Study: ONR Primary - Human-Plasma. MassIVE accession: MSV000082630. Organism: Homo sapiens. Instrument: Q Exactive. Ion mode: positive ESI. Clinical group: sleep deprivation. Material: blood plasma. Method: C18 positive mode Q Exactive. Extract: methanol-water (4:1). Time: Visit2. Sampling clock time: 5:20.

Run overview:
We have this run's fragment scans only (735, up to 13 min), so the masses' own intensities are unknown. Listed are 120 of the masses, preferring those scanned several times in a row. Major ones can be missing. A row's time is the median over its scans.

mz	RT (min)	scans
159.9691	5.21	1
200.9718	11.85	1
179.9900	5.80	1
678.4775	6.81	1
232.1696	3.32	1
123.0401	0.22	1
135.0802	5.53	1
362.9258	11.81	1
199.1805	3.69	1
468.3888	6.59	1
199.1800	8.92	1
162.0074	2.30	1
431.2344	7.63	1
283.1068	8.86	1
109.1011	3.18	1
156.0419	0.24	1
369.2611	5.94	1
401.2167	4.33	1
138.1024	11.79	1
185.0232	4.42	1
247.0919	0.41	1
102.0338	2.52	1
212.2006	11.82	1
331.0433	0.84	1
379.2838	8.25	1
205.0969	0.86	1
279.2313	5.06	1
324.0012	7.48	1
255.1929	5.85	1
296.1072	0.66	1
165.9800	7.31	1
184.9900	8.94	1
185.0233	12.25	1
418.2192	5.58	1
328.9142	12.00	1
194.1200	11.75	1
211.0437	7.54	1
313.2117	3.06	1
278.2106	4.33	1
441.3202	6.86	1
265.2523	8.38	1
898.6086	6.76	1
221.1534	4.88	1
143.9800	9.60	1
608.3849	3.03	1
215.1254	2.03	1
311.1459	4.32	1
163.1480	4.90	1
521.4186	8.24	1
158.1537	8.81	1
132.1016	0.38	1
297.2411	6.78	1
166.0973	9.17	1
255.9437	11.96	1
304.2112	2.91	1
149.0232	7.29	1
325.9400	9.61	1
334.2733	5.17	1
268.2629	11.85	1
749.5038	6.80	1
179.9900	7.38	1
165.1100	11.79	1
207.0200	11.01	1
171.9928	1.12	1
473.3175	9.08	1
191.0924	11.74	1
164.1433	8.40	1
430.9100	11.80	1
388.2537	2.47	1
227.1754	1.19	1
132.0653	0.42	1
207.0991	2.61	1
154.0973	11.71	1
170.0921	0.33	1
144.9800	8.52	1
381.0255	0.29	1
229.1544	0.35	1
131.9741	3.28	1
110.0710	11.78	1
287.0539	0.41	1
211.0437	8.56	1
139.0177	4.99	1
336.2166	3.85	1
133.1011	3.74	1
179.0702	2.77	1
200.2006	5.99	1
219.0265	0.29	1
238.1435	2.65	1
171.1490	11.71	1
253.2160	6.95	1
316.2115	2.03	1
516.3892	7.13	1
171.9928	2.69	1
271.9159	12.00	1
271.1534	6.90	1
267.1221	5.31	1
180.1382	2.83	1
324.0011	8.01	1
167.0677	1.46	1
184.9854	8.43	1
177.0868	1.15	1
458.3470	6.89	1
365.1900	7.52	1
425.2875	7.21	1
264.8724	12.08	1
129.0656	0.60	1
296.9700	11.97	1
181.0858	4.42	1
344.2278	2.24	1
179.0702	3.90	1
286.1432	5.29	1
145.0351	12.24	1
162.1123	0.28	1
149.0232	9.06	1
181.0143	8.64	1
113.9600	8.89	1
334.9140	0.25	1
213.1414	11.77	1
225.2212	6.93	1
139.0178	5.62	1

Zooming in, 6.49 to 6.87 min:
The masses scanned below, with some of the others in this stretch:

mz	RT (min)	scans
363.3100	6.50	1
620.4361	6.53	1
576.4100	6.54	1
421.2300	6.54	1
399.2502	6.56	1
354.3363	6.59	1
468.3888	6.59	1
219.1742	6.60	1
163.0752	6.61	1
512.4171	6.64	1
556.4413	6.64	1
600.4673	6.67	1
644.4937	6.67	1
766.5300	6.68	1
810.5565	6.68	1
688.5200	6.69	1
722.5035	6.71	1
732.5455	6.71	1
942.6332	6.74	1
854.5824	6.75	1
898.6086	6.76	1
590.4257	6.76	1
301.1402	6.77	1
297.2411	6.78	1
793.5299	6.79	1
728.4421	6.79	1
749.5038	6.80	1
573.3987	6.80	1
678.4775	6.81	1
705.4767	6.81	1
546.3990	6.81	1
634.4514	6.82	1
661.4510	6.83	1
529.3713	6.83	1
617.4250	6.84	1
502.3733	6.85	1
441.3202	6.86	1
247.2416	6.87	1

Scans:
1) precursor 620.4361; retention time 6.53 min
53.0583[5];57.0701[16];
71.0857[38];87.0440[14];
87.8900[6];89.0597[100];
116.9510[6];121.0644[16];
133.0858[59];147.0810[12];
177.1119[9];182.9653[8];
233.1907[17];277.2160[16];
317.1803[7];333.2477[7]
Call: [M+NH4]+ of C32H58O10; a weak lead is CCCCCCCCc1ccc(OCCOCCOCCOCCOCCOCCOCCOCCOCCO)cc1 or something close to it. Estimated probability 0.52.
Annotated peaks: 57.0701 C4H9+ | 71.0857 C5H11+ | 87.0440 C4H7O2+ | 89.0597 C4H9O2+ | 121.0644 C8H9O+ | 133.0858 C6H13O3+ | 147.0810 C10H11O+ | 177.1119 C8H17O4+ | 233.1907 C16H25O+ | 277.2160 C18H29O2+

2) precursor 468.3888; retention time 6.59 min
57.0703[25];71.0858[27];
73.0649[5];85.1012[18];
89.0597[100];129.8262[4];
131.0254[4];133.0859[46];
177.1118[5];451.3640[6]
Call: [M+NH4]+ of C24H50O7; a weak lead is Hexaethylene glycol monododecyl ether, CCCCCCCCCCCCOCCOCCOCCOCCOCCOCCO or something close to it. Estimated probability 0.56. Class: Organooxygen compounds.
Annotated peaks: 57.0703 C4H9+ | 71.0858 C5H11+ | 73.0649 C4H9O+ | 85.1012 C6H13+ | 451.3640 C24H51O7+

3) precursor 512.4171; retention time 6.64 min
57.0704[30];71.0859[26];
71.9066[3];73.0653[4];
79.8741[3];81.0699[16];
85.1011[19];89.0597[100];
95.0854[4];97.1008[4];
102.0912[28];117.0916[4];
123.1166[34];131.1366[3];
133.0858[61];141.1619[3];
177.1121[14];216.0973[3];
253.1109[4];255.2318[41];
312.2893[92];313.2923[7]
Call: Best ion formula, uncertain: C26H58NO8+. Estimated probability 0.66.
Annotated peaks: 57.0704 C4H9+ | 71.0859 C5H11+ | 81.0699 C6H9+ | 85.1011 C6H13+ | 89.0597 C4H9O2+ | 95.0854 C7H11+ | 117.0916 C6H13O2+ | 123.1166 C9H15+ | 133.0858 C6H13O3+ | 177.1121 C8H17O4+ | 255.2318 C16H31O2+

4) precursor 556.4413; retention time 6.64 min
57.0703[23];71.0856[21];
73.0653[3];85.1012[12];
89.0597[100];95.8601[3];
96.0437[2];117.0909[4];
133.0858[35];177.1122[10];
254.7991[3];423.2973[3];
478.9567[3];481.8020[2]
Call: Likely Octaethylene glycol monododecyl ether, CCCCCCCCCCCCOCCOCCOCCOCCOCCOCCOCCOCCO or a close isomer (C28H58O9, [M+NH4]+). Estimated probability 0.74. Class: Organooxygen compounds.
Annotated peaks: 57.0703 C4H9+ | 71.0856 C5H11+ | 85.1012 C6H13+ | 89.0597 C4H9O2+ | 117.0909 C6H13O2+ | 133.0858 C6H13O3+ | 177.1122 C8H17O4+

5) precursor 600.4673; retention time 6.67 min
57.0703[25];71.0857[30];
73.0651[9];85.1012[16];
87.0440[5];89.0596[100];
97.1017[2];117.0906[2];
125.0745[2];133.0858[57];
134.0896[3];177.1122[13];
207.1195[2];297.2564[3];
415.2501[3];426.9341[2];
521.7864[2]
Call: Level 2: Polidocanol | C30H62O10 | [M+NH4]+ | O(CCOCCCCCCCCCCCC)CCOCCOCCOCCOCCOCCOCCOCCO Chain isomers are possible. Compound class: Organooxygen compounds.
Annotated peaks: 57.0703 C4H9+ | 71.0857 C5H11+ | 73.0651 C4H9O+ | 85.1012 C6H13+ | 89.0596 C4H9O2+ | 117.0906 C6H13O2+ | 133.0858 C6H13O3+ | 177.1122 C8H17O4+

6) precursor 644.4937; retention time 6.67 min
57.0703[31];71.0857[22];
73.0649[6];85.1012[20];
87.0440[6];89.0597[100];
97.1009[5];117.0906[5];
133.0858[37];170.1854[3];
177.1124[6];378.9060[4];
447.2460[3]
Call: [M+NH4]+ of C32H66O11; a weak lead is CCCCCCCCCCCCOCCOCCOCCOCCOCCOCCOCCOCCOCCOCCO or something close to it. Estimated probability 0.53. Class: Organooxygen compounds.
Annotated peaks: 57.0703 C4H9+ | 71.0857 C5H11+ | 73.0649 C4H9O+ | 85.1012 C6H13+ | 87.0440 C4H7O2+ | 89.0597 C4H9O2+ | 97.1009 C7H13+ | 117.0906 C6H13O2+ | 133.0858 C6H13O3+ | 177.1124 C8H17O4+

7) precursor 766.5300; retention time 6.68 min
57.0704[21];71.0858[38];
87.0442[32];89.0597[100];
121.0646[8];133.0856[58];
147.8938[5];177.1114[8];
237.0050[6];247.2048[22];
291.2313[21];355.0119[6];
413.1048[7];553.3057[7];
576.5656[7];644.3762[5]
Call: [M+NH4]+ of C39H72O13; a weak lead is CCCCCCCCCc1ccc(OCCOCCOCCOCCOCCOCCOCCOCCOCCOCCOCCOCCO)cc1 or something close to it. Estimated probability 0.53. Class: Phenol ethers.
Chance of each structure for C39H72O13 [M+NH4]+: CCCCCCCCCc1ccc(OCCOCCOCCOCCOCCOCCOCCOCCOCCOCCOCCOCCO)cc1, p=34% | CCCCCCC(C)(C)c1ccc(OCCOCCOCCOCCOCCOCCOCCOCCOCCOCCOCCOCCO)cc1, p=10% | CCC(C)CCC(CC)c1ccc(OCCOCCOCCOCCOCCOCCOCCOCCOCCOCCOCCOCCO)cc1, p=6% | CCCCC(CCCC)c1ccc(OCCOCCOCCOCCOCCOCCOCCOCCOCCOCCOCCOCCO)cc1, p=3% | not listed, p=47%
Annotated peaks: 57.0704 C4H9+ | 71.0858 C5H11+ | 87.0442 C4H7O2+ | 89.0597 C4H9O2+ | 121.0646 C8H9O+ | 133.0856 C6H13O3+ | 177.1114 C8H17O4+ | 247.2048 C17H27O+ | 291.2313 C19H31O2+

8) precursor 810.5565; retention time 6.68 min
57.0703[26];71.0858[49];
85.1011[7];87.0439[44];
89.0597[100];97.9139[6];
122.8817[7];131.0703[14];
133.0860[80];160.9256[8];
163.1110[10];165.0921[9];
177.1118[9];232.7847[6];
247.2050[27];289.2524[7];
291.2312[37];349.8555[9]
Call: Ion C41H80NO14+, likely [M+NH4]+ of C41H76O14; structure open. Estimated probability 0.96. Class: Phenol ethers.
Chance of each structure for C41H76O14 [M+NH4]+: CCCCCCCCCc1ccc(OCCOCCOCCOCCOCCOCCOCCOCCOCCOCCOCCOCCOCCO)cc1, p=44% | CCCCCC(C)(CC)c1ccc(OCCOCCOCCOCCOCCOCCOCCOCCOCCOCCOCCOCCOCCO)cc1, p=4% | CCCCCCC(C)(C)c1ccc(OCCOCCOCCOCCOCCOCCOCCOCCOCCOCCOCCOCCOCCO)cc1, p=4% | CCC(C)CCC(CC)c1ccc(OCCOCCOCCOCCOCCOCCOCCOCCOCCOCCOCCOCCOCCO)cc1, p=3% | not listed, p=45%
Annotated peaks: 57.0703 C4H9+ | 71.0858 C5H11+ | 85.1011 C6H13+ | 87.0439 C4H7O2+ | 89.0597 C4H9O2+ | 131.0703 C6H11O3+ | 133.0860 C6H13O3+ | 163.1110 C11H15O+ | 177.1118 C8H17O4+ | 247.2050 C17H27O+ | 289.2524 C20H33O+ | 291.2312 C19H31O2+

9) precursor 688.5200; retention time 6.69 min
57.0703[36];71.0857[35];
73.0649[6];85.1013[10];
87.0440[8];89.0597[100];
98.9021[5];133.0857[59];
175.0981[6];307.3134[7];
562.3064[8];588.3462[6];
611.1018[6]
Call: [M+NH4]+ of C34H70O12; a weak lead is CCCCCCCCCCCCOCCOCCOCCOCCOCCOCCOCCOCCOCCOCCOCCO or something close to it. Estimated probability 0.56. Class: Organooxygen compounds.
Annotated peaks: 57.0703 C4H9+ | 71.0857 C5H11+ | 73.0649 C4H9O+ | 85.1013 C6H13+ | 87.0440 C4H7O2+ | 89.0597 C4H9O2+ | 133.0857 C6H13O3+

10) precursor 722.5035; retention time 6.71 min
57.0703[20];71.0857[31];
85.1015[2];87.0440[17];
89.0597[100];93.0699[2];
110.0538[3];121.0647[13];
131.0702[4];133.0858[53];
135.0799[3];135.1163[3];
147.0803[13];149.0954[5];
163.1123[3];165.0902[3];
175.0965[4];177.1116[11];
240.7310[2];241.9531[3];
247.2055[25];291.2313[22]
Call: [M+NH4]+ of C37H68O12; a weak lead is CCCCCCCCCc1ccc(OCCOCCOCCOCCOCCOCCOCCOCCOCCOCCOCCO)cc1 or something close to it. Estimated probability 0.53. Class: Phenol ethers.
Chance of each structure for C37H68O12 [M+NH4]+: CCCCCCCCCc1ccc(OCCOCCOCCOCCOCCOCCOCCOCCOCCOCCOCCO)cc1, p=37% | CCCCCCC(C)(C)c1ccc(OCCOCCOCCOCCOCCOCCOCCOCCOCCOCCOCCO)cc1, p=11% | CCC(C)CCC(CC)c1ccc(OCCOCCOCCOCCOCCOCCOCCOCCOCCOCCOCCO)cc1, p=6% | not listed, p=46%
Annotated peaks: 57.0703 C4H9+ | 71.0857 C5H11+ | 87.0440 C4H7O2+ | 89.0597 C4H9O2+ | 121.0647 C8H9O+ | 133.0858 C6H13O3+ | 147.0803 C10H11O+ | 149.0954 C10H13O+ | 175.0965 C8H15O4+ | 177.1116 C8H17O4+ | 247.2055 C17H27O+ | 291.2313 C19H31O2+

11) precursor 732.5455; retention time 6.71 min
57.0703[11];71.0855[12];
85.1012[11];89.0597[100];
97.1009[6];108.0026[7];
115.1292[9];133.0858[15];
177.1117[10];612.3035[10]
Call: [M+NH4]+ of C36H74O13; a weak lead is CCCCCCCCCCCCOCCOCCOCCOCCOCCOCCOCCOCCOCCOCCOCCOCCO or something close to it. Estimated probability 0.53. Class: Organooxygen compounds.
Annotated peaks: 57.0703 C4H9+ | 71.0855 C5H11+ | 85.1012 C6H13+ | 89.0597 C4H9O2+ | 97.1009 C7H13+ | 133.0858 C6H13O3+ | 177.1117 C8H17O4+

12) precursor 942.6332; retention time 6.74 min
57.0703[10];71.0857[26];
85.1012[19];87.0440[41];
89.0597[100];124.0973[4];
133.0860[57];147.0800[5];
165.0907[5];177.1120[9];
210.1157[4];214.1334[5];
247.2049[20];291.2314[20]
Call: [M+NH4]+ of C47H88O17; a weak lead is CCCCCCCCCc1ccc(OCCOCCOCCOCCOCCOCCOCCOCCOCCOCCOCCOCCOCCOCCOCCOCCO)cc1 or something close to it. Estimated probability 0.52.
Chance of each structure for C47H88O17 [M+NH4]+: CCCCCCCCCc1ccc(OCCOCCOCCOCCOCCOCCOCCOCCOCCOCCOCCOCCOCCOCCOCCOCCO)cc1, p=37% | CCCCCCC(C)(C)c1ccc(OCCOCCOCCOCCOCCOCCOCCOCCOCCOCCOCCOCCOCCOCCOCCOCCO)cc1, p=7% | CCCCCC(C)(CC)c1ccc(OCCOCCOCCOCCOCCOCCOCCOCCOCCOCCOCCOCCOCCOCCOCCOCCO)cc1, p=6% | CCCC(C)(CC(C)C)c1ccc(OCCOCCOCCOCCOCCOCCOCCOCCOCCOCCOCCOCCOCCOCCOCCOCCO)cc1, p=6% | not listed, p=44%
Annotated peaks: 57.0703 C4H9+ | 71.0857 C5H11+ | 85.1012 C6H13+ | 87.0440 C4H7O2+ | 89.0597 C4H9O2+ | 133.0860 C6H13O3+ | 147.0800 C10H11O+ | 165.0907 C10H13O2+ | 177.1120 C8H17O4+ | 247.2049 C17H27O+ | 291.2314 C19H31O2+

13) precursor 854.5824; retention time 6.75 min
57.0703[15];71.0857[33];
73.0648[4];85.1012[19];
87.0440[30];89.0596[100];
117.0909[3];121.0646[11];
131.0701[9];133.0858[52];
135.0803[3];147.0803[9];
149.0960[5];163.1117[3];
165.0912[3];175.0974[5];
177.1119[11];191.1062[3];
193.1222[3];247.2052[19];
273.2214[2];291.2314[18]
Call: [M+NH4]+ of C43H80O15; a weak lead is CCCCCCCCCc1ccc(OCCOCCOCCOCCOCCOCCOCCOCCOCCOCCOCCOCCOCCOCCO)cc1 or something close to it. Estimated probability 0.52. Class: Phenol ethers.
Chance of each structure for C43H80O15 [M+NH4]+: CCCCCCCCCc1ccc(OCCOCCOCCOCCOCCOCCOCCOCCOCCOCCOCCOCCOCCOCCO)cc1, p=33% | CCC(C)CCC(CC)c1ccc(OCCOCCOCCOCCOCCOCCOCCOCCOCCOCCOCCOCCOCCOCCO)cc1, p=6% | CCCCCCC(C)(C)c1ccc(OCCOCCOCCOCCOCCOCCOCCOCCOCCOCCOCCOCCOCCOCCO)cc1, p=4% | not listed, p=57%
Annotated peaks: 57.0703 C4H9+ | 71.0857 C5H11+ | 85.1012 C6H13+ | 87.0440 C4H7O2+ | 89.0596 C4H9O2+ | 121.0646 C8H9O+ | 131.0701 C6H11O3+ | 133.0858 C6H13O3+ | 147.0803 C10H11O+ | 149.0960 C10H13O+ | 177.1119 C8H17O4+ | 247.2052 C17H27O+ | 291.2314 C19H31O2+

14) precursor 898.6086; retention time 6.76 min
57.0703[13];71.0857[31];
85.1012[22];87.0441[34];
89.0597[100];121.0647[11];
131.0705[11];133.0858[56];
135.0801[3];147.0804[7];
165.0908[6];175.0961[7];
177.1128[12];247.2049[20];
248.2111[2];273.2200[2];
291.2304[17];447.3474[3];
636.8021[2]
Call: [M+NH4]+ of C45H84O16; a weak lead is CCCCCCCCCc1ccc(OCCOCCOCCOCCOCCOCCOCCOCCOCCOCCOCCOCCOCCOCCOCCO)cc1 or something close to it. Estimated probability 0.52.
Chance of each structure for C45H84O16 [M+NH4]+: CCCCCCCCCc1ccc(OCCOCCOCCOCCOCCOCCOCCOCCOCCOCCOCCOCCOCCOCCOCCO)cc1, p=39% | CCC(C)CCC(CC)c1ccc(OCCOCCOCCOCCOCCOCCOCCOCCOCCOCCOCCOCCOCCOCCOCCO)cc1, p=4% | not listed, p=57%
Annotated peaks: 57.0703 C4H9+ | 71.0857 C5H11+ | 85.1012 C6H13+ | 87.0441 C4H7O2+ | 89.0597 C4H9O2+ | 121.0647 C8H9O+ | 131.0705 C6H11O3+ | 133.0858 C6H13O3+ | 147.0804 C10H11O+ | 165.0908 C10H13O2+ | 175.0961 C8H15O4+ | 177.1128 C8H17O4+ | 247.2049 C17H27O+

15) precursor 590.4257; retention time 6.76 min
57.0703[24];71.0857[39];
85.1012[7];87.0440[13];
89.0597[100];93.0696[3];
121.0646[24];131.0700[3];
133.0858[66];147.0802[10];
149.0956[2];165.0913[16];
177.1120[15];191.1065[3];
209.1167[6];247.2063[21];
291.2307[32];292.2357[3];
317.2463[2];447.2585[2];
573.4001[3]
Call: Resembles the [M+NH4]+ spectrum of Nonoxynol-9 (CCCCCCCCCc1ccc(OCCOCCOCCOCCOCCOCCOCCOCCOCCO)cc1, m/z 634.4525); the precursor differs by -C2H4O. That gives C31H56O9 ([M+NH4]+).
Annotated peaks: 57.0703 C4H9+ | 71.0857 C5H11+ | 85.1012 C6H13+ | 87.0440 C4H7O2+ | 93.0696 C7H9+ | 121.0646 C8H9O+ | 131.0700 C6H11O3+ | 147.0802 C10H11O+ | 149.0956 C10H13O+ | 165.0913 C10H13O2+ | 191.1065 C12H15O2+ | 209.1167 C12H17O3+ | 247.2063 C17H27O+ | 291.2307 C19H31O2+ | 447.2585 C22H39O9+ | 573.4001 C31H57O9+

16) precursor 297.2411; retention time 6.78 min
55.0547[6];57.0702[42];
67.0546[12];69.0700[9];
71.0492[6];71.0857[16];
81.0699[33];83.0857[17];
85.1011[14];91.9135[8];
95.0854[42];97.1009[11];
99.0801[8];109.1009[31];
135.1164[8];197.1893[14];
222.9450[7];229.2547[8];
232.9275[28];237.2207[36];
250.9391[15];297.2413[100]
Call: Composition C18H33O3+; not identified further. Estimated probability 1.00.
Annotated peaks: 55.0547 C4H7+ | 57.0702 C4H9+ | 67.0546 C5H7+ | 69.0700 C5H9+ | 71.0492 C4H7O+ | 71.0857 C5H11+ | 81.0699 C6H9+ | 83.0857 C6H11+ | 85.1011 C6H13+ | 95.0854 C7H11+ | 97.1009 C7H13+ | 99.0801 C6H11O+ | 109.1009 C8H13+ | 135.1164 C10H15+ | 197.1893 C13H25O+ | 237.2207 C16H29O+ | 297.2413 precursor

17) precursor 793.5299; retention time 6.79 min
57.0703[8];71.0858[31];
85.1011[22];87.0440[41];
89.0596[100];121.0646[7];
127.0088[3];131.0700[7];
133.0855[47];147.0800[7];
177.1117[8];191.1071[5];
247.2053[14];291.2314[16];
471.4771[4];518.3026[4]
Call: Likely CCCCCCCCCc1ccc(OCCOCCOCCOCCOCCOCCOCCOCCOCCOCCOCCOCCOCCO)cc1 (C41H76O14, [M+H]+). Estimated probability 0.74.
Chance of each structure for C41H76O14 [M+H]+: CCCCCCCCCc1ccc(OCCOCCOCCOCCOCCOCCOCCOCCOCCOCCOCCOCCOCCO)cc1, p=74% | not listed, p=26%
Annotated peaks: 57.0703 C4H9+ (*CCCC) | 71.0858 C5H11+ (*CCCCC) | 85.1011 C6H13+ (*CCCCCC) | 87.0440 C4H7O2+ | 89.0596 C4H9O2+ (*CCOCCO) | 121.0646 C8H9O+ | 131.0700 C6H11O3+ | 133.0855 C6H13O3+ (*CCOCCOCCO) | 147.0800 C10H11O+ | 177.1117 C8H17O4+ (*CCOCCOCCOCCO) | 191.1071 C12H15O2+ | 247.2053 C17H27O+ (*CCOc1ccc(CCCCCCCCC)cc1) | 291.2314 C19H31O2+ (*CCOCCOc1ccc(CCCCCCCCC)cc1)

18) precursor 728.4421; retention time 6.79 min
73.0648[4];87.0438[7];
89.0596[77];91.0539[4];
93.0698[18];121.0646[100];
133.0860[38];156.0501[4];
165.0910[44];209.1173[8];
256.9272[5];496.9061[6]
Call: Tentatively OCCOCCOCCOCCOCCOCCOCCOCCOCCOCCOCCOCCOCCOCCOc1ccccc1 (C34H62O15, [M+NH4]+). Estimated probability 0.63. Class: Phenol ethers.
Chance of each structure for C34H62O15 [M+NH4]+: OCCOCCOCCOCCOCCOCCOCCOCCOCCOCCOCCOCCOCCOCCOc1ccccc1, p=63% | not listed, p=37%
Annotated peaks: 73.0648 C4H9O+ | 87.0438 C4H7O2+ | 89.0596 C4H9O2+ | 91.0539 C7H7+ | 93.0698 C7H9+ | 121.0646 C8H9O+ | 133.0860 C6H13O3+ | 156.0501 C3H10NO6+ | 165.0910 C10H13O2+ | 209.1173 C12H17O3+

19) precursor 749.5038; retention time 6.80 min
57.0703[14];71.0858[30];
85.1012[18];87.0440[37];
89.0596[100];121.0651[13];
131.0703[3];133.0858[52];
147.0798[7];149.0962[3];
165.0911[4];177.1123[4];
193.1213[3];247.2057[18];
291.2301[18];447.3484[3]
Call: Tentatively CCCCCCCCCc1ccc(OCCOCCOCCOCCOCCOCCOCCOCCOCCOCCOCCOCCO)cc1 (C39H72O13, [M+H]+). Estimated probability 0.64.
Chance of each structure for C39H72O13 [M+H]+: CCCCCCCCCc1ccc(OCCOCCOCCOCCOCCOCCOCCOCCOCCOCCOCCOCCO)cc1, p=64% | not listed, p=36%
Annotated peaks: 57.0703 C4H9+ | 71.0858 C5H11+ | 85.1012 C6H13+ | 87.0440 C4H7O2+ | 89.0596 C4H9O2+ | 121.0651 C8H9O+ | 133.0858 C6H13O3+ | 147.0798 C10H11O+ | 177.1123 C8H17O4+ | 247.2057 C17H27O+

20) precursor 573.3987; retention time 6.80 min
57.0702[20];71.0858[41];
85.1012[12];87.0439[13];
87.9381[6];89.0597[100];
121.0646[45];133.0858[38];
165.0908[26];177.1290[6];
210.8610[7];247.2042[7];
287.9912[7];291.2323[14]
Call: Elutes with scan 15, and together they fit one molecule, C31H56O9, as [M+NH4]+ there and [M+H]+ here. [M+H]+ of C31H56O9; a weak lead is CCCCCCCCCc1ccc(OCCOCCOCCOCCOCCOCCOCCOCCO)cc1 or something close to it. Estimated probability 0.53. Class: Phenol ethers.
Chance of each structure for C31H56O9 [M+H]+: CCCCCCCCCc1ccc(OCCOCCOCCOCCOCCOCCOCCOCCO)cc1, p=36% | CCCCCCC(C)(C)c1ccc(OCCOCCOCCOCCOCCOCCOCCOCCO)cc1, p=4% | CCCCC(CCCC)c1ccc(OCCOCCOCCOCCOCCOCCOCCOCCO)cc1, p=3% | not listed, p=57%
Annotated peaks: 57.0702 C4H9+ | 71.0858 C5H11+ | 85.1012 C6H13+ | 87.0439 C4H7O2+ | 121.0646 C8H9O+ | 165.0908 C10H13O2+ | 291.2323 C19H31O2+

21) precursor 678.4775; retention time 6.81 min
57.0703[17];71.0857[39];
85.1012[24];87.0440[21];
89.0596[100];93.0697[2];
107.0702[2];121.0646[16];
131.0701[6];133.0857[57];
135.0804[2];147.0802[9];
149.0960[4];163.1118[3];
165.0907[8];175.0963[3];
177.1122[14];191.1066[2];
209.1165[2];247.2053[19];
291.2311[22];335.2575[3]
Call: [M+NH4]+ of C35H64O11; a weak lead is CCCCCCCCCc1ccc(OCCOCCOCCOCCOCCOCCOCCOCCOCCOCCO)cc1 or something close to it. Estimated probability 0.52.
Chance of each structure for C35H64O11 [M+NH4]+: CCCCCCCCCc1ccc(OCCOCCOCCOCCOCCOCCOCCOCCOCCOCCO)cc1, p=18% | CCCCCCC(C)(C)c1ccc(OCCOCCOCCOCCOCCOCCOCCOCCOCCOCCO)cc1, p=14% | CC(C)CC(C)CC(C)c1ccc(OCCOCCOCCOCCOCCOCCOCCOCCOCCOCCO)cc1, p=6% | not listed, p=62%
Annotated peaks: 57.0703 C4H9+ | 71.0857 C5H11+ | 85.1012 C6H13+ | 87.0440 C4H7O2+ | 89.0596 C4H9O2+ | 121.0646 C8H9O+ | 131.0701 C6H11O3+ | 133.0857 C6H13O3+ | 147.0802 C10H11O+ | 149.0960 C10H13O+ | 165.0907 C10H13O2+ | 177.1122 C8H17O4+ | 247.2053 C17H27O+ | 291.2311 C19H31O2+

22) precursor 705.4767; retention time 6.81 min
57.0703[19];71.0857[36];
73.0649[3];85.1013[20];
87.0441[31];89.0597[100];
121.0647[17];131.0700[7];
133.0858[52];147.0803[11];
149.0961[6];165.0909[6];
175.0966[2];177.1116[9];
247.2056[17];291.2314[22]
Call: [M+H]+ of C37H68O12; a weak lead is CCCCCCCCCc1ccc(OCCOCCOCCOCCOCCOCCOCCOCCOCCOCCOCCO)cc1 or something close to it. Estimated probability 0.52. Class: Phenol ethers.
Chance of each structure for C37H68O12 [M+H]+: CCCCCCCCCc1ccc(OCCOCCOCCOCCOCCOCCOCCOCCOCCOCCOCCO)cc1, p=30% | not listed, p=70%
Annotated peaks: 57.0703 C4H9+ | 71.0857 C5H11+ | 85.1013 C6H13+ | 87.0441 C4H7O2+ | 89.0597 C4H9O2+ | 121.0647 C8H9O+ | 131.0700 C6H11O3+ | 133.0858 C6H13O3+ | 147.0803 C10H11O+ | 149.0961 C10H13O+ | 165.0909 C10H13O2+ | 177.1116 C8H17O4+ | 247.2056 C17H27O+ | 291.2314 C19H31O2+

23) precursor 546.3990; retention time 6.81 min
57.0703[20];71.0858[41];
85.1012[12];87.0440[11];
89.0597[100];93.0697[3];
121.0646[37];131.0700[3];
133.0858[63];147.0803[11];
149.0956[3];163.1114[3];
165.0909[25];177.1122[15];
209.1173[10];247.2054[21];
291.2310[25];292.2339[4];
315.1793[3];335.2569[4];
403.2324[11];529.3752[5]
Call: [M+NH4]+ of C29H52O8; a weak lead is CCCCCCCCCc1ccc(OCCOCCOCCOCCOCCOCCOCCO)cc1 or something close to it. Estimated probability 0.52. Class: Benzene and substituted derivatives.
Chance of each structure for C29H52O8 [M+NH4]+: CCCCCCCCCc1ccc(OCCOCCOCCOCCOCCOCCOCCO)cc1, p=22% | CCCCCCC(C)(C)c1ccc(OCCOCCOCCOCCOCCOCCOCCO)cc1, p=18% | not listed, p=60%
Annotated peaks: 57.0703 C4H9+ | 71.0858 C5H11+ | 85.1012 C6H13+ | 87.0440 C4H7O2+ | 121.0646 C8H9O+ | 147.0803 C10H11O+ | 165.0909 C10H13O2+ | 209.1173 C12H17O3+ | 247.2054 C17H27O+ | 291.2310 C19H31O2+ | 403.2324 C20H35O8+

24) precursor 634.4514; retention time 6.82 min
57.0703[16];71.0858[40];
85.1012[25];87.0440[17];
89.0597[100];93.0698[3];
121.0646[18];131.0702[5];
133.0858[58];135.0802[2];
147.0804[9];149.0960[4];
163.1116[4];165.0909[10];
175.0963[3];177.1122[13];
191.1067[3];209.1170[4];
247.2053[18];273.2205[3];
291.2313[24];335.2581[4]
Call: Nonoxynol-9, C33H60O10, [M+NH4]+, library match (level 2). SMILES CCCCCCCCCc1ccc(OCCOCCOCCOCCOCCOCCOCCOCCOCCO)cc1. Belongs to Benzenoids / Phenol ethers.
Annotated peaks: 57.0703 C4H9+ (*CCCC) | 71.0858 C5H11+ (*CCCCC) | 85.1012 C6H13+ (*CCCCCC) | 87.0440 C4H7O2+ | 89.0597 C4H9O2+ (*CCOCCO) | 93.0698 C7H9+ | 121.0646 C8H9O+ | 131.0702 C6H11O3+ | 133.0858 C6H13O3+ (*CCOCCOCCO) | 135.0802 C9H11O+ | 147.0804 C10H11O+ | 149.0960 C10H13O+ | 163.1116 C11H15O+ | 165.0909 C10H13O2+ | 175.0963 C8H15O4+ | 177.1122 C8H17O4+ (*CCOCCOCCOCCO) | 191.1067 C12H15O2+ | 209.1170 C12H17O3+ | 247.2053 C17H27O+ (*CCOc1ccc(CCCCCCCCC)cc1) | 273.2205 C19H29O+ | 291.2313 C19H31O2+ (*CCOCCOc1ccc(CCCCCCCCC)cc1) | 335.2581 C21H35O3+ (*CCOCCOCCOc1ccc(CCCCCCCCC)cc1)

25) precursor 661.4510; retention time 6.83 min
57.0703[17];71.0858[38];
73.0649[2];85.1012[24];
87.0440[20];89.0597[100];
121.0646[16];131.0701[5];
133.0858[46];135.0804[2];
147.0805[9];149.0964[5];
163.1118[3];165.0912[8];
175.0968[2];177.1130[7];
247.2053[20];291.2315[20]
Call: Elutes with scan 21, and together they fit one molecule, C35H64O11, as [M+NH4]+ there and [M+H]+ here. [M+H]+ of C35H64O11; a weak lead is CCCCCCCCCc1ccc(OCCOCCOCCOCCOCCOCCOCCOCCOCCOCCO)cc1 or something close to it. Estimated probability 0.52. Class: Phenol ethers.
Chance of each structure for C35H64O11 [M+H]+: CCCCCCCCCc1ccc(OCCOCCOCCOCCOCCOCCOCCOCCOCCOCCO)cc1, p=33% | CC(C)CC(C)CC(C)c1ccc(OCCOCCOCCOCCOCCOCCOCCOCCOCCOCCO)cc1, p=8% | CC(C)C(C)CC(C)(C)c1ccc(OCCOCCOCCOCCOCCOCCOCCOCCOCCOCCO)cc1, p=6% | CCCCCCC(C)(C)c1ccc(OCCOCCOCCOCCOCCOCCOCCOCCOCCOCCO)cc1, p=4% | CCCCCCCCCc1ccccc1OCCOCCOCCOCCOCCOCCOCCOCCOCCOCCO, p=3% | not listed, p=46%
Annotated peaks: 57.0703 C4H9+ | 71.0858 C5H11+ | 85.1012 C6H13+ | 87.0440 C4H7O2+ | 89.0597 C4H9O2+ | 121.0646 C8H9O+ | 131.0701 C6H11O3+ | 133.0858 C6H13O3+ | 147.0805 C10H11O+ | 149.0964 C10H13O+ | 165.0912 C10H13O2+ | 177.1130 C8H17O4+ | 247.2053 C17H27O+ | 291.2315 C19H31O2+

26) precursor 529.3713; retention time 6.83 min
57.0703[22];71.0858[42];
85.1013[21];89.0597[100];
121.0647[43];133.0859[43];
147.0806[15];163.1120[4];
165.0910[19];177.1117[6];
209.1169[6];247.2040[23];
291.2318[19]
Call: Comes out with scan 23, and the two masses fit one molecule, C29H52O8, as [M+NH4]+ there and [M+H]+ here. So this ion is probably C29H53O8+.
Chance of each structure for C29H52O8 [M+H]+: CCCCCCCCCc1ccc(OCCOCCOCCOCCOCCOCCOCCO)cc1, p=43% | CCCCCCC(C)(C)c1ccc(OCCOCCOCCOCCOCCOCCOCCO)cc1, p=5% | CCCCCCCCCc1ccccc1OCCOCCOCCOCCOCCOCCOCCO, p=3% | not listed, p=49%
Annotated peaks: 57.0703 C4H9+ | 71.0858 C5H11+ | 85.1013 C6H13+ | 121.0647 C8H9O+ | 147.0806 C10H11O+ | 165.0910 C10H13O2+ | 209.1169 C12H17O3+ | 291.2318 C19H31O2+

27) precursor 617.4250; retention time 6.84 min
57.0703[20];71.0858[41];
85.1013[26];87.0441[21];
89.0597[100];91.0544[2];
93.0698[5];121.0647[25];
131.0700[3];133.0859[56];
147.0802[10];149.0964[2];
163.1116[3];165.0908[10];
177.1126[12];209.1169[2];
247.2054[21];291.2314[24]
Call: Comes out with scan 24, and the two masses fit one molecule, C33H60O10, as [M+NH4]+ there and [M+H]+ here. Likely Nonoxynol-9, CCCCCCCCCc1ccc(OCCOCCOCCOCCOCCOCCOCCOCCOCCO)cc1 (C33H60O10, [M+H]+). Estimated probability 0.75. Class: Phenol ethers.
Chance of each structure for C33H60O10 [M+H]+: Nonoxynol-9, CCCCCCCCCc1ccc(OCCOCCOCCOCCOCCOCCOCCOCCOCCO)cc1, p=75% | CCC(C)CC(C)(CC)c1ccc(OCCOCCOCCOCCOCCOCCOCCOCCOCCO)cc1, p=4% | not listed, p=21%
Annotated peaks: 57.0703 C4H9+ (*CCCC) | 71.0858 C5H11+ (*CCCCC) | 85.1013 C6H13+ (*CCCCCC) | 87.0441 C4H7O2+ | 89.0597 C4H9O2+ (*CCOCCO) | 93.0698 C7H9+ | 121.0647 C8H9O+ | 133.0859 C6H13O3+ (*CCOCCOCCO) | 147.0802 C10H11O+ | 165.0908 C10H13O2+ | 177.1126 C8H17O4+ (*CCOCCOCCOCCO) | 247.2054 C17H27O+ (*CCOc1ccc(CCCCCCCCC)cc1) | 291.2314 C19H31O2+ (*CCOCCOc1ccc(CCCCCCCCC)cc1)

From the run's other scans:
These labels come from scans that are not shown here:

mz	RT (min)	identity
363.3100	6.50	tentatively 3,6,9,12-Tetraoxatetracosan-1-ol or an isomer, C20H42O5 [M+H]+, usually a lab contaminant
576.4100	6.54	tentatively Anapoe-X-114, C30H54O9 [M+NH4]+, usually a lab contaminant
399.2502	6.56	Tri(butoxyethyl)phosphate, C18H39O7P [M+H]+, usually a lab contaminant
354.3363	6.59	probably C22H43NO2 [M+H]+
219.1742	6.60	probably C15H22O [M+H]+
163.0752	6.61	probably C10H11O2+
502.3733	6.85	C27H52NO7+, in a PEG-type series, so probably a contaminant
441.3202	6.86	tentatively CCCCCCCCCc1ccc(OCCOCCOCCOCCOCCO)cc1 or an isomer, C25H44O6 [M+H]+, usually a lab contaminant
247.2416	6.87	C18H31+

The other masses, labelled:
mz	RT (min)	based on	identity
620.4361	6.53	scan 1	tentatively CCCCCCCCc1ccc(OCCOCCOCCOCCOCCOCCOCCOCCOCCO)cc1 or an isomer, C32H58O10 [M+NH4]+, usually a lab contaminant
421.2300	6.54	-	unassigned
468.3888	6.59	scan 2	tentatively Hexaethylene glycol monododecyl ether or an isomer, C24H50O7 [M+NH4]+, usually a lab contaminant
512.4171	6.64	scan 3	tentatively C26H58NO8+, in a PEG-type series, so probably a contaminant
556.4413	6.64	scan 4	likely Octaethylene glycol monododecyl ether or an isomer, C28H58O9 [M+NH4]+, usually a lab contaminant
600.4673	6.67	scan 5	putatively Polidocanol or an isomer, C30H62O10 [M+NH4]+, usually a lab contaminant
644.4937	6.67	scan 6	tentatively CCCCCCCCCCCCOCCOCCOCCOCCOCCOCCOCCOCCOCCOCCO or an isomer, C32H66O11 [M+NH4]+, usually a lab contaminant
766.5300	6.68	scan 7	tentatively CCCCCCCCCc1ccc(OCCOCCOCCOCCOCCOCCOCCOCCOCCOCCOCCOCCO)cc1 or an isomer, C39H72O13 [M+NH4]+, usually a lab contaminant
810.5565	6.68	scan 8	probably C41H76O14 [M+NH4]+, in a PEG-type series, so probably a contaminant
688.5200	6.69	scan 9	tentatively CCCCCCCCCCCCOCCOCCOCCOCCOCCOCCOCCOCCOCCOCCOCCO or an isomer, C34H70O12 [M+NH4]+, usually a lab contaminant
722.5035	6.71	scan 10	tentatively CCCCCCCCCc1ccc(OCCOCCOCCOCCOCCOCCOCCOCCOCCOCCOCCO)cc1 or an isomer, C37H68O12 [M+NH4]+, usually a lab contaminant
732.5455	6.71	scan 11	tentatively CCCCCCCCCCCCOCCOCCOCCOCCOCCOCCOCCOCCOCCOCCOCCOCCO or an isomer, C36H74O13 [M+NH4]+, usually a lab contaminant
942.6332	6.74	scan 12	tentatively CCCCCCCCCc1ccc(OCCOCCOCCOCCOCCOCCOCCOCCOCCOCCOCCOCCOCCOCCOCCOCCO)cc1 or an isomer, C47H88O17 [M+NH4]+, usually a lab contaminant
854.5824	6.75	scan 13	tentatively CCCCCCCCCc1ccc(OCCOCCOCCOCCOCCOCCOCCOCCOCCOCCOCCOCCOCCOCCO)cc1 or an isomer, C43H80O15 [M+NH4]+, usually a lab contaminant
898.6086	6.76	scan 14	tentatively CCCCCCCCCc1ccc(OCCOCCOCCOCCOCCOCCOCCOCCOCCOCCOCCOCCOCCOCCOCCO)cc1 or an isomer, C45H84O16 [M+NH4]+, usually a lab contaminant
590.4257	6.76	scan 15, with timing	probably [M+NH4]+ of the molecule that gives 573.3987 (tentatively CCCCCCCCCc1ccc(OCCOCCOCCOCCOCCOCCOCCOCCO)cc1 or an isomer), usually a lab contaminant
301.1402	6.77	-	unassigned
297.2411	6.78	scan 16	C18H33O3+
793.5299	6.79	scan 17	likely CCCCCCCCCc1ccc(OCCOCCOCCOCCOCCOCCOCCOCCOCCOCCOCCOCCOCCO)cc1, C41H76O14 [M+H]+, usually a lab contaminant
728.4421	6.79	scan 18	tentatively OCCOCCOCCOCCOCCOCCOCCOCCOCCOCCOCCOCCOCCOCCOc1ccccc1, C34H62O15 [M+NH4]+, usually a lab contaminant
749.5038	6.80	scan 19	tentatively CCCCCCCCCc1ccc(OCCOCCOCCOCCOCCOCCOCCOCCOCCOCCOCCOCCO)cc1, C39H72O13 [M+H]+, usually a lab contaminant
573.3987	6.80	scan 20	tentatively CCCCCCCCCc1ccc(OCCOCCOCCOCCOCCOCCOCCOCCO)cc1 or an isomer, C31H56O9 [M+H]+, usually a lab contaminant
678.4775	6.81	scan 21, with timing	probably [M+NH4]+ of the molecule that gives 661.4510 (C35H64O11), usually a lab contaminant
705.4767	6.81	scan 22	tentatively CCCCCCCCCc1ccc(OCCOCCOCCOCCOCCOCCOCCOCCOCCOCCOCCO)cc1 or an isomer, C37H68O12 [M+H]+, usually a lab contaminant
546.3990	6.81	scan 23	tentatively CCCCCCCCCc1ccc(OCCOCCOCCOCCOCCOCCOCCO)cc1 or an isomer, C29H52O8 [M+NH4]+, usually a lab contaminant
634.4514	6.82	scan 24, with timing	probably [M+NH4]+ of the molecule that gives 617.4250 (likely Nonoxynol-9), usually a lab contaminant
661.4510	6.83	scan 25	tentatively CCCCCCCCCc1ccc(OCCOCCOCCOCCOCCOCCOCCOCCOCCOCCO)cc1 or an isomer, C35H64O11 [M+H]+, usually a lab contaminant
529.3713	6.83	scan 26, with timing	probably [M+H]+ of the molecule that gives 546.3990 (tentatively CCCCCCCCCc1ccc(OCCOCCOCCOCCOCCOCCOCCO)cc1 or an isomer), usually a lab contaminant
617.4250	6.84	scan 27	likely Nonoxynol-9, C33H60O10 [M+H]+, usually a lab contaminant

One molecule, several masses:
- At 6.80 min, 2 masses probably come from one molecule, tentatively CCCCCCCCCc1ccc(OCCOCCOCCOCCOCCOCCOCCOCCO)cc1 or an isomer (C31H56O9), usually a lab contaminant: 573.3987 [M+H]+ and 590.4257 [M+NH4]+.
- At 6.81 min, 2 masses probably come from one molecule, tentatively CCCCCCCCCc1ccc(OCCOCCOCCOCCOCCOCCOCCO)cc1 or an isomer (C29H52O8), usually a lab contaminant: 546.3990 [M+NH4]+ and 529.3713 [M+H]+.
- At 6.83 min, 2 masses probably come from one molecule, tentatively CCCCCCCCCc1ccc(OCCOCCOCCOCCOCCOCCOCCOCCOCCOCCO)cc1 or an isomer (C35H64O11), usually a lab contaminant: 661.4510 [M+H]+ and 678.4775 [M+NH4]+.
- At 6.84 min, 2 masses probably come from one molecule, likely Nonoxynol-9 (C33H60O10), usually a lab contaminant: 617.4250 [M+H]+ and 634.4514 [M+NH4]+.